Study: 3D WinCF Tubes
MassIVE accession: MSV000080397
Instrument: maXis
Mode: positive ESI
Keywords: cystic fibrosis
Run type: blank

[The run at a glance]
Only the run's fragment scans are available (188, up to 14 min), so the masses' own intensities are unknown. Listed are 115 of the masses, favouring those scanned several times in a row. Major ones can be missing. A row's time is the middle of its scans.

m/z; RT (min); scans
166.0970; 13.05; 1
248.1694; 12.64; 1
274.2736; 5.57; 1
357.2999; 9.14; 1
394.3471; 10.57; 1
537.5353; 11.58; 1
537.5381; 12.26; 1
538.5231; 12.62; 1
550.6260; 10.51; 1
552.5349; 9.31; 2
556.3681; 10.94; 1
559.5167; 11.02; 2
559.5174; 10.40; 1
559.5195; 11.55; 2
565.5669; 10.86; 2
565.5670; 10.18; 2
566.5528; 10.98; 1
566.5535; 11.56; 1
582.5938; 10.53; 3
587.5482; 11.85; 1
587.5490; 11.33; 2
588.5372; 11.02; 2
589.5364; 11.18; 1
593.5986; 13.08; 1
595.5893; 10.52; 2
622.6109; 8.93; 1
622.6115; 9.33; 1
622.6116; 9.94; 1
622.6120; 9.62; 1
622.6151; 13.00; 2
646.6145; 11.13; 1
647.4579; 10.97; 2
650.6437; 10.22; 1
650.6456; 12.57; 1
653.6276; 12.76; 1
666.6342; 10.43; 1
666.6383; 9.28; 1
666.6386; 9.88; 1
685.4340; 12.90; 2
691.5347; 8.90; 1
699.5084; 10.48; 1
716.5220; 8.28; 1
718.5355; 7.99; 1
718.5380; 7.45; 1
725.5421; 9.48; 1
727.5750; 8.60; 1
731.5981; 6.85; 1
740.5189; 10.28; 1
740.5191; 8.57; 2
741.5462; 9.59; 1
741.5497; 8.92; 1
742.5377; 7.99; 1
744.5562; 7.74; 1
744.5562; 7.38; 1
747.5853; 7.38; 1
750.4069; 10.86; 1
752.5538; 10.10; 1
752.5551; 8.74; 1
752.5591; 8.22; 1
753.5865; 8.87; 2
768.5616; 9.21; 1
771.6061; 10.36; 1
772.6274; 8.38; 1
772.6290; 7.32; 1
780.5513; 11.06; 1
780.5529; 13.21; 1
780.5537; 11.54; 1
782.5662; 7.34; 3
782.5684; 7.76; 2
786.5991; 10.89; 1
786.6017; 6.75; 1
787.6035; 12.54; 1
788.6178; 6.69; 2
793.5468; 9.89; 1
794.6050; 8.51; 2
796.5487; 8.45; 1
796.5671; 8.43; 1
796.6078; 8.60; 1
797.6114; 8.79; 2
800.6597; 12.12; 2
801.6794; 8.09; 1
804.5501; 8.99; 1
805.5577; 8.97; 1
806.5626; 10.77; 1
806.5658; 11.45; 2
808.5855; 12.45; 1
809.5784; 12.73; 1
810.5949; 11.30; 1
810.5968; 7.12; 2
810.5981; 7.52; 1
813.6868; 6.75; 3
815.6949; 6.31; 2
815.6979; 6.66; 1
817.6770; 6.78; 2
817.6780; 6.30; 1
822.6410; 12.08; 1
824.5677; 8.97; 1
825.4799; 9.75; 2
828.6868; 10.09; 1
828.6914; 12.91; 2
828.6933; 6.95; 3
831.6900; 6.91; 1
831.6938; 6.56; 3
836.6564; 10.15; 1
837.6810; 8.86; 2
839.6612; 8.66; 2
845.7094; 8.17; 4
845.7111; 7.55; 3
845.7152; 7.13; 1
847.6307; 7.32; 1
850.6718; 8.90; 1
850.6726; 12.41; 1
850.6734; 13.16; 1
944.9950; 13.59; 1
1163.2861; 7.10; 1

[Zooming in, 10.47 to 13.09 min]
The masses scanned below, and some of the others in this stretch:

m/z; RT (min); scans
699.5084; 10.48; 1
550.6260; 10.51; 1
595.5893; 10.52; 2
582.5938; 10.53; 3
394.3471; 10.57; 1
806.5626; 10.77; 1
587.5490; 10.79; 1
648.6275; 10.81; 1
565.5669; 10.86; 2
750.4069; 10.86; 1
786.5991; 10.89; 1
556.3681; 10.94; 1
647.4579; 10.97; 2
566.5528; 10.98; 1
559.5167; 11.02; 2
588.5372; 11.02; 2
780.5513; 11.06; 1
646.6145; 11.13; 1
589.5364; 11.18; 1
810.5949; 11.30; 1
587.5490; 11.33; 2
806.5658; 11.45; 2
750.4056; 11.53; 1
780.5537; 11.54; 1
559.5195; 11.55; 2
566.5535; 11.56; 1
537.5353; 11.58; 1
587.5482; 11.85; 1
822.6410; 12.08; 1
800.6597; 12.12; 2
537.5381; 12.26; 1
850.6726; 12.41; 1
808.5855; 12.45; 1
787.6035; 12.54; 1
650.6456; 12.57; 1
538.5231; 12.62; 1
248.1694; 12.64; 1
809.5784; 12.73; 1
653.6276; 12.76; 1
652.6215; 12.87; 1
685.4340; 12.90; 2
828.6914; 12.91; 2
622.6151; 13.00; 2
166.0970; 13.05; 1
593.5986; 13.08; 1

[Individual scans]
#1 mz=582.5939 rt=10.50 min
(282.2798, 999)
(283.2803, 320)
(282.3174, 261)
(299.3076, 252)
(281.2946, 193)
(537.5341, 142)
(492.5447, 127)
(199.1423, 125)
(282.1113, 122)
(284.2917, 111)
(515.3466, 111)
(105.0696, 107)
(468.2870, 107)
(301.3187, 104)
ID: The ion is C36H76N3O2+. This ion alone may not settle the call. Confidence 0.94.
Fragment ions: 105.0696: C8H9+; 199.1423: C10H19N2O2+; 281.2946: C18H37N2+; 282.2798: C18H36NO+; 284.2917: C18H38NO+; 301.3187: C18H41N2O+; 492.5447: C34H70N+ (C2H6N2O2 lost); 537.5341: C34H69N2O2+ (C2H7N lost)

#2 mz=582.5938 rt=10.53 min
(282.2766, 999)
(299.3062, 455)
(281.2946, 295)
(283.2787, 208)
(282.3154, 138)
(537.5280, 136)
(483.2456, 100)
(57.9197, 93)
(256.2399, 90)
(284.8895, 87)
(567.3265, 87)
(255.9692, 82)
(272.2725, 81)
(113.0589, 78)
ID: The ion is C36H76N3O2+. This ion alone may not settle the call. Confidence 0.92.
Fragment ions: 113.0589: C6H9O2+; 281.2946: C18H37N2+; 282.2766: C18H36NO+; 282.3154: C19H40N+; 299.3062: C18H39N2O+

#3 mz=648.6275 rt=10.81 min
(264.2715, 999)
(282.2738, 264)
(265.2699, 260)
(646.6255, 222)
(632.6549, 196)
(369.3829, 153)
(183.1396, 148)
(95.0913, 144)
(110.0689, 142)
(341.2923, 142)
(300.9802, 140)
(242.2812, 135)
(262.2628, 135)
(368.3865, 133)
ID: Tentative composition C42H82NO3+. Some main peaks are unassigned, so the spectrum may be mixed.

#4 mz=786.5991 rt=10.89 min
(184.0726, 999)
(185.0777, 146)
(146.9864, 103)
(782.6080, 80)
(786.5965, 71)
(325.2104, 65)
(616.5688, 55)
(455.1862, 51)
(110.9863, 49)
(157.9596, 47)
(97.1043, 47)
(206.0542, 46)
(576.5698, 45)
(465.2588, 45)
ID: The ion is C44H85NO8P+. Confidence 0.98. Class: Glycerophospholipids.
Fragment ions: 325.2104: C15H34O5P+; 465.2588: C22H42O8P+; 576.5698: C38H74NO2+; 786.5965: precursor

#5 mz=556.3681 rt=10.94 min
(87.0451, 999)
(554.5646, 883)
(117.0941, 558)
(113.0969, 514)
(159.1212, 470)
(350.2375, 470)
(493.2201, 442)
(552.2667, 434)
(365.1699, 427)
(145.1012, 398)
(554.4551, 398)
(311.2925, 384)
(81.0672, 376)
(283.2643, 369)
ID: Low-mass fragments fit 145.1012 C11H13+, 113.0969 C7H13O+, 87.0451 C4H7O2+.

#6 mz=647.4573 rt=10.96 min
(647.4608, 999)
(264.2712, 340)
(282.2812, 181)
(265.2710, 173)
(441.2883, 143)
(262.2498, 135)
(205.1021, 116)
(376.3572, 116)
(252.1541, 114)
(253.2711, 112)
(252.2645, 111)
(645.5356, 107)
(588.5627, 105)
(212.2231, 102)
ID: Unknown.

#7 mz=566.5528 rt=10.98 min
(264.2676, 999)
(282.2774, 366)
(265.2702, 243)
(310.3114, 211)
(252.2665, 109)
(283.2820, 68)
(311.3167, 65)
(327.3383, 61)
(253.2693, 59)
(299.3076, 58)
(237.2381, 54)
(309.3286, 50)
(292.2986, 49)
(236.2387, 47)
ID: Cer 18:1;O2/18:0, C36H71NO3, [M+H]+; ceramide by its class-specific fragments.
Fragment ions: 252.2665: C17H34N+; 264.2676: C18H34N+; 282.2774: C18H36NO+; 292.2986: C20H38N+; 310.3114: C20H40NO+

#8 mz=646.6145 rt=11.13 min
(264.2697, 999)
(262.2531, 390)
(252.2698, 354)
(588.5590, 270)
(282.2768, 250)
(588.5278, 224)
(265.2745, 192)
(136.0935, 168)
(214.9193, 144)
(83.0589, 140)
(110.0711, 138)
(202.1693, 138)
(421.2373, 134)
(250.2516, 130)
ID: Lipid: Cer 42:3;O2 (C42H79NO3, [M+H]+).
Fragment ions: 250.2516: C17H32N+; 252.2698: C17H34N+; 262.2531: C18H32N+; 264.2697: C18H34N+; 282.2768: C18H36NO+; 588.5278: C38H70NO3+ (C4H10 lost)

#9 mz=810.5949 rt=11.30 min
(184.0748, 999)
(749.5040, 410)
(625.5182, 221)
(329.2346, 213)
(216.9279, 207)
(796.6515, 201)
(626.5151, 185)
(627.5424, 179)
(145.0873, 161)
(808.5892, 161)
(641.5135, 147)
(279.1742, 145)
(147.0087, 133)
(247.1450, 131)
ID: Ion C46H85NO8P+, likely [M+H]+ of C46H84NO8P; structure open. Confidence 0.76. Class: Glycerophospholipids. This scan alone may not settle the call.
Fragment ions: 247.1450: C12H24O3P+; 279.1742: C20H23O+

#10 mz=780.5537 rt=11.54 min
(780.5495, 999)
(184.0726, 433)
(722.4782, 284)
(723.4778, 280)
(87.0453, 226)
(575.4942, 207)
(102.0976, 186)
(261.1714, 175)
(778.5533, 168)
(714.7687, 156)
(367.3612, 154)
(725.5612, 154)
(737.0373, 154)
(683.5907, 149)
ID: Fragments are those of a phosphatidylcholine. Mass fits PC 36:5, C44H78NO8P, as [M+H]+.
Fragment ions: 722.4782: C40H69NO8P+ (C4H10 lost); 780.5495: precursor

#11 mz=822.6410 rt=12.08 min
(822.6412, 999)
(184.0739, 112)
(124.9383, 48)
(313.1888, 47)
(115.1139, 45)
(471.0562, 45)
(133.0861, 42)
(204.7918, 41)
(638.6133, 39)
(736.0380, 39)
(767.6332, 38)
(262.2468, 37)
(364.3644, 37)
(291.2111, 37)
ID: Level 3: PC O-40:5 | C48H88NO7P | [M+H]+.
Fragment ions: 291.2111: C22H27+; 313.1888: C17H30O3P+; 767.6332: C46H88O6P+ (C2HNO lost); 822.6412: precursor

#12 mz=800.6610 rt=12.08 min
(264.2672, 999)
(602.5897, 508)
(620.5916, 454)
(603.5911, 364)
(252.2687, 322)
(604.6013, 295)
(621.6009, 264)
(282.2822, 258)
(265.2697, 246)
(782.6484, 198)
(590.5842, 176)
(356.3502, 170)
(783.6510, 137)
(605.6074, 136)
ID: Ion C46H90NO9+, likely [M+H]+ of C46H89NO9; structure open. Confidence 0.93.
Fragment ions: 252.2687: C17H34N+; 264.2672: C18H34N+; 356.3502: C22H46NO2+; 590.5842: C39H76NO2+; 602.5897: C40H76NO2+; 604.6013: C40H78NO2+; 620.5916: C40H78NO3+; 782.6484: C46H88NO8+ (H2O lost)

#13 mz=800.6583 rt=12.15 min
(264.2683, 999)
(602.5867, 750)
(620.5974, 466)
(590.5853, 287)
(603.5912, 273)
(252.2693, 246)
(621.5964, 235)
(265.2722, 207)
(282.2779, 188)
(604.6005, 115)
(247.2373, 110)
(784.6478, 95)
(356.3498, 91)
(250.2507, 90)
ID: Ion C46H90NO9+, likely [M+H]+ of C46H89NO9; structure open. Confidence 0.94.
Fragment ions: 250.2507: C17H32N+; 252.2693: C17H34N+; 264.2683: C18H34N+; 282.2779: C18H36NO+; 356.3498: C22H46NO2+; 590.5853: C39H76NO2+; 602.5867: C40H76NO2+; 604.6005: C40H78NO2+; 620.5974: C40H78NO3+; 621.5964: C44H77O+

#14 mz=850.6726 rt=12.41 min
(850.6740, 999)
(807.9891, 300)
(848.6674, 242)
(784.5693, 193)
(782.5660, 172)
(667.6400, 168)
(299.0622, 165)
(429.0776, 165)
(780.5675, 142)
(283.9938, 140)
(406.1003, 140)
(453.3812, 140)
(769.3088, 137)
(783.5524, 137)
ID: Tentative composition C48H93NNaO9+. This ion alone may not settle the call.

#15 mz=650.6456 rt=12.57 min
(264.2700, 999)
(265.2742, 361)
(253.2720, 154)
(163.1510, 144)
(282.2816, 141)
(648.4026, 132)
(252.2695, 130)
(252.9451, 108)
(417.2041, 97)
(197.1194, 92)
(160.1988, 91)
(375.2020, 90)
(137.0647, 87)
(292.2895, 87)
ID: Likely the lipid Cer 42:1;O2 (C42H83NO3, [M+H]+). Confidence 0.74.
Fragment ions: 252.2695: C17H34N+; 264.2700: C18H34N+

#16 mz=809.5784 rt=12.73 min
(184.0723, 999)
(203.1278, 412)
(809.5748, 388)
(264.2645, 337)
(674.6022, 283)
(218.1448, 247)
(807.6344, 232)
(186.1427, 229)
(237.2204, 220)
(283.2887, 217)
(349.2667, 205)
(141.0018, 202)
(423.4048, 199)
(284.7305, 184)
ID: Tentative composition C45H82N2O8P+.
Fragment ions: 203.1278: C10H19O4+; 237.2204: C16H29O+; 809.5748: precursor

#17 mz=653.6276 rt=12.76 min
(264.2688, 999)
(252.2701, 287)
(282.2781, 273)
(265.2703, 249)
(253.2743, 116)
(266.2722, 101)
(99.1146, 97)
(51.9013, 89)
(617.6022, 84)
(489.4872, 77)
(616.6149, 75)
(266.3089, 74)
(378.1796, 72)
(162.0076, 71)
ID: Tentatively the lipid Cer 41:1;O3 (C41H81NO4, [M+H]+). The selected precursor is its M+1 isotope peak. Confidence 0.67.

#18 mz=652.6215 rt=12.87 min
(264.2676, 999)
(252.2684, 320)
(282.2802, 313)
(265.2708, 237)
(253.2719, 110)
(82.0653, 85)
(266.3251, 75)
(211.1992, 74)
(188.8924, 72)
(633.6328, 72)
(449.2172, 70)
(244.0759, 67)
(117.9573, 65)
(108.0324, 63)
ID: Likely the lipid Cer 41:1;O3 (C41H81NO4, [M+H]+). Confidence 0.74.
Fragment ions: 82.0653: C5H8N+; 252.2684: C17H34N+; 264.2676: C18H34N+; 282.2802: C18H36NO+

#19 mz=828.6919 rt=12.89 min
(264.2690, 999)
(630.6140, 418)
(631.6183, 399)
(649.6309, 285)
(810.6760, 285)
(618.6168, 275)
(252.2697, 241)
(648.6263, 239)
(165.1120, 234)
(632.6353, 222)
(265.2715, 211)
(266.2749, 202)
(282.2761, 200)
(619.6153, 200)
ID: Ion C48H94NO9+, likely [M+H]+ of C48H93NO9; structure open. Confidence 0.93.
Possible structures for C48H93NO9 [M+H]+ (probability): CCCCCCCCCCCCCC=CC(O)C(COC1OC(CO)C(O)C(O)C1O)NC(=O)OCCCCCCCCCCCCCCCCCCCCCCC: 0.07; other: 0.93
Fragment ions: 165.1120: C7H17O4+; 252.2697: C17H34N+; 264.2690: C18H34N+; 282.2761: C18H36NO+; 618.6168: C41H80NO2+; 619.6153: C45H79+; 630.6140: C42H80NO2+; 631.6183: C46H79+; 632.6353: C42H82NO2+; 648.6263: C42H82NO3+; 649.6309: C46H81O+; 810.6760: C48H92NO8+ (H2O lost)

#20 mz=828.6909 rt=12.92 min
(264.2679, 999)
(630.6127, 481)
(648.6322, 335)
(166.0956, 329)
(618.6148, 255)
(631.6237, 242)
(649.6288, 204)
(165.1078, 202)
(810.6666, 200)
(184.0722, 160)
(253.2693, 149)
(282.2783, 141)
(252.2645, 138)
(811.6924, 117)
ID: Ion C48H94NO9+, likely [M+H]+ of C48H93NO9; structure open. Confidence 0.97.
Possible structures for C48H93NO9 [M+H]+ (probability): CCCCCCCCCCCCCC=CC(O)C(COC1OC(CO)C(O)C(O)C1O)NC(=O)OCCCCCCCCCCCCCCCCCCCCCCC: 0.08; other: 0.92
Fragment ions: 264.2679: C18H34N+; 282.2783: C18H36NO+; 618.6148: C41H80NO2+; 630.6127: C42H80NO2+; 648.6322: C42H82NO3+; 649.6288: C46H81O+

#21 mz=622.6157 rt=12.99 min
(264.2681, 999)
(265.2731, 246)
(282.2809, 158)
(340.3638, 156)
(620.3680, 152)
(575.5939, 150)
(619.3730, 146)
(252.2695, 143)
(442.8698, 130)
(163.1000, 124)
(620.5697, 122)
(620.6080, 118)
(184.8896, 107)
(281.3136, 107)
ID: Fragments are those of a ceramide. Mass fits Cer 18:1;O2/22:0, C40H79NO3, as [M+H]+.
Fragment ions: 252.2695: C17H34N+; 264.2681: C18H34N+

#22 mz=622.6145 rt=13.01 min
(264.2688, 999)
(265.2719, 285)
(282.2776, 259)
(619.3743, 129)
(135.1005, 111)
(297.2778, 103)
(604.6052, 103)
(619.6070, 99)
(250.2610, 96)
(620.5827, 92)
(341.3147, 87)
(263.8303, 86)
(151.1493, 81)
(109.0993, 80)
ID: [M+H]+ of Cer 18:1;O2/22:0, C40H79NO3 (rule-based lipid annotation).
Fragment ions: 135.1005: C6H15O3+; 264.2688: C18H34N+; 282.2776: C18H36NO+; 297.2778: C19H37O2+; 604.6052: C40H78NO2+ (H2O lost)

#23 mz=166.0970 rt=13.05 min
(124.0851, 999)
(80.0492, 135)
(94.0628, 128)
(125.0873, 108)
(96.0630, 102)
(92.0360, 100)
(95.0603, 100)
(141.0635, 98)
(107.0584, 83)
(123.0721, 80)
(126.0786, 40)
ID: Tentative composition C8H12N3O+. Confidence 0.63.
Possible structures for C8H11N3O [M+H]+ (probability): CC(=O)Nc1nc(N)ccc1C (in silico): 0.10; CC(=O)Nc1cc(C)cc(N)n1 (in silico): 0.03; other: 0.87
Fragment ions: 80.0492: C5H6N+ (C3H6N2O lost); 95.0603: C5H7N2+ (C3H5NO lost); 124.0851: C6H10N3+ (C2H2O lost)

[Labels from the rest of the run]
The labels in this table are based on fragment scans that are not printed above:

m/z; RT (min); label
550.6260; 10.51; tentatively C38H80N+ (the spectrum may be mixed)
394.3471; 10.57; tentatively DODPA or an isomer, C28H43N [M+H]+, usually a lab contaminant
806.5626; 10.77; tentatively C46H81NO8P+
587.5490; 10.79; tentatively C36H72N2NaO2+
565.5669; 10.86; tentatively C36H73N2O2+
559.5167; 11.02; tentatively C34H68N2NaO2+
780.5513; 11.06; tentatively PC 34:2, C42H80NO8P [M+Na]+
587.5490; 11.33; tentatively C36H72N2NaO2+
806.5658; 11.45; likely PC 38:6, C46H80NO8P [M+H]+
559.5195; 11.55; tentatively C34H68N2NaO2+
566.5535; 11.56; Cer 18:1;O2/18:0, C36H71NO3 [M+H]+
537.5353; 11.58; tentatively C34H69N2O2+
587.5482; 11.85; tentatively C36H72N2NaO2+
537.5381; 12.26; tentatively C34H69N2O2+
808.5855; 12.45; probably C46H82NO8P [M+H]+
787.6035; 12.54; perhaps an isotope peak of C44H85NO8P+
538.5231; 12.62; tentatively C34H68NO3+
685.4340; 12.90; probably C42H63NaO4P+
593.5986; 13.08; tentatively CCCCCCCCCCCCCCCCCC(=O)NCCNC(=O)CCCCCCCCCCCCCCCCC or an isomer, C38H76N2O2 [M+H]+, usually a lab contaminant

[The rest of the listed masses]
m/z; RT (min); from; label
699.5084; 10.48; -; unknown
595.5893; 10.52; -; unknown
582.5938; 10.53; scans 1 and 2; probably C36H76N3O2+
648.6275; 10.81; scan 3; tentatively C42H82NO3+ (the spectrum may be mixed)
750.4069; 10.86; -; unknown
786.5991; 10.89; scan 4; C44H85NO8P+
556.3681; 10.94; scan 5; unknown
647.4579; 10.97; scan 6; unknown
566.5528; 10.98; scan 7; Cer 18:1;O2/18:0, C36H71NO3 [M+H]+
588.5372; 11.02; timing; probably [M+Na]+ of the molecule that gives 566.5528 (Cer 18:1;O2/18:0)
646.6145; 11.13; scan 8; Cer 42:3;O2, C42H79NO3 [M+H]+
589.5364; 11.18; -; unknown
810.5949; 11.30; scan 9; probably C46H84NO8P [M+H]+
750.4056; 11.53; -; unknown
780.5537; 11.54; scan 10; PC 36:5, C44H78NO8P [M+H]+
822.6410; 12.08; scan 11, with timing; PC O-40:5, C48H88NO7P [M+H]+, though it may just be [M+Na]+ of the molecule that gives 800.6597 (C46H89NO9)
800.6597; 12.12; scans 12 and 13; probably C46H89NO9 [M+H]+
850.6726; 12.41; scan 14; tentatively C48H93NNaO9+
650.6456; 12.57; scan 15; likely Cer 42:1;O2, C42H83NO3 [M+H]+
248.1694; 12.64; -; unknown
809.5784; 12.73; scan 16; tentatively C45H82N2O8P+
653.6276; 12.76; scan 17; perhaps an isotope peak of C41H82NO4+
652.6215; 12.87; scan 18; likely Cer 41:1;O3, C41H81NO4 [M+H]+
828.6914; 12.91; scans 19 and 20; probably C48H93NO9 [M+H]+
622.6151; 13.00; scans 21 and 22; Cer 18:1;O2/22:0, C40H79NO3 [M+H]+
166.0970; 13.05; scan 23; tentatively C8H12N3O+

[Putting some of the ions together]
- At 10.98 min, 2 masses probably come from one molecule, Cer 18:1;O2/18:0 (C36H71NO3): 566.5528 [M+H]+ and 588.5372 [M+Na]+.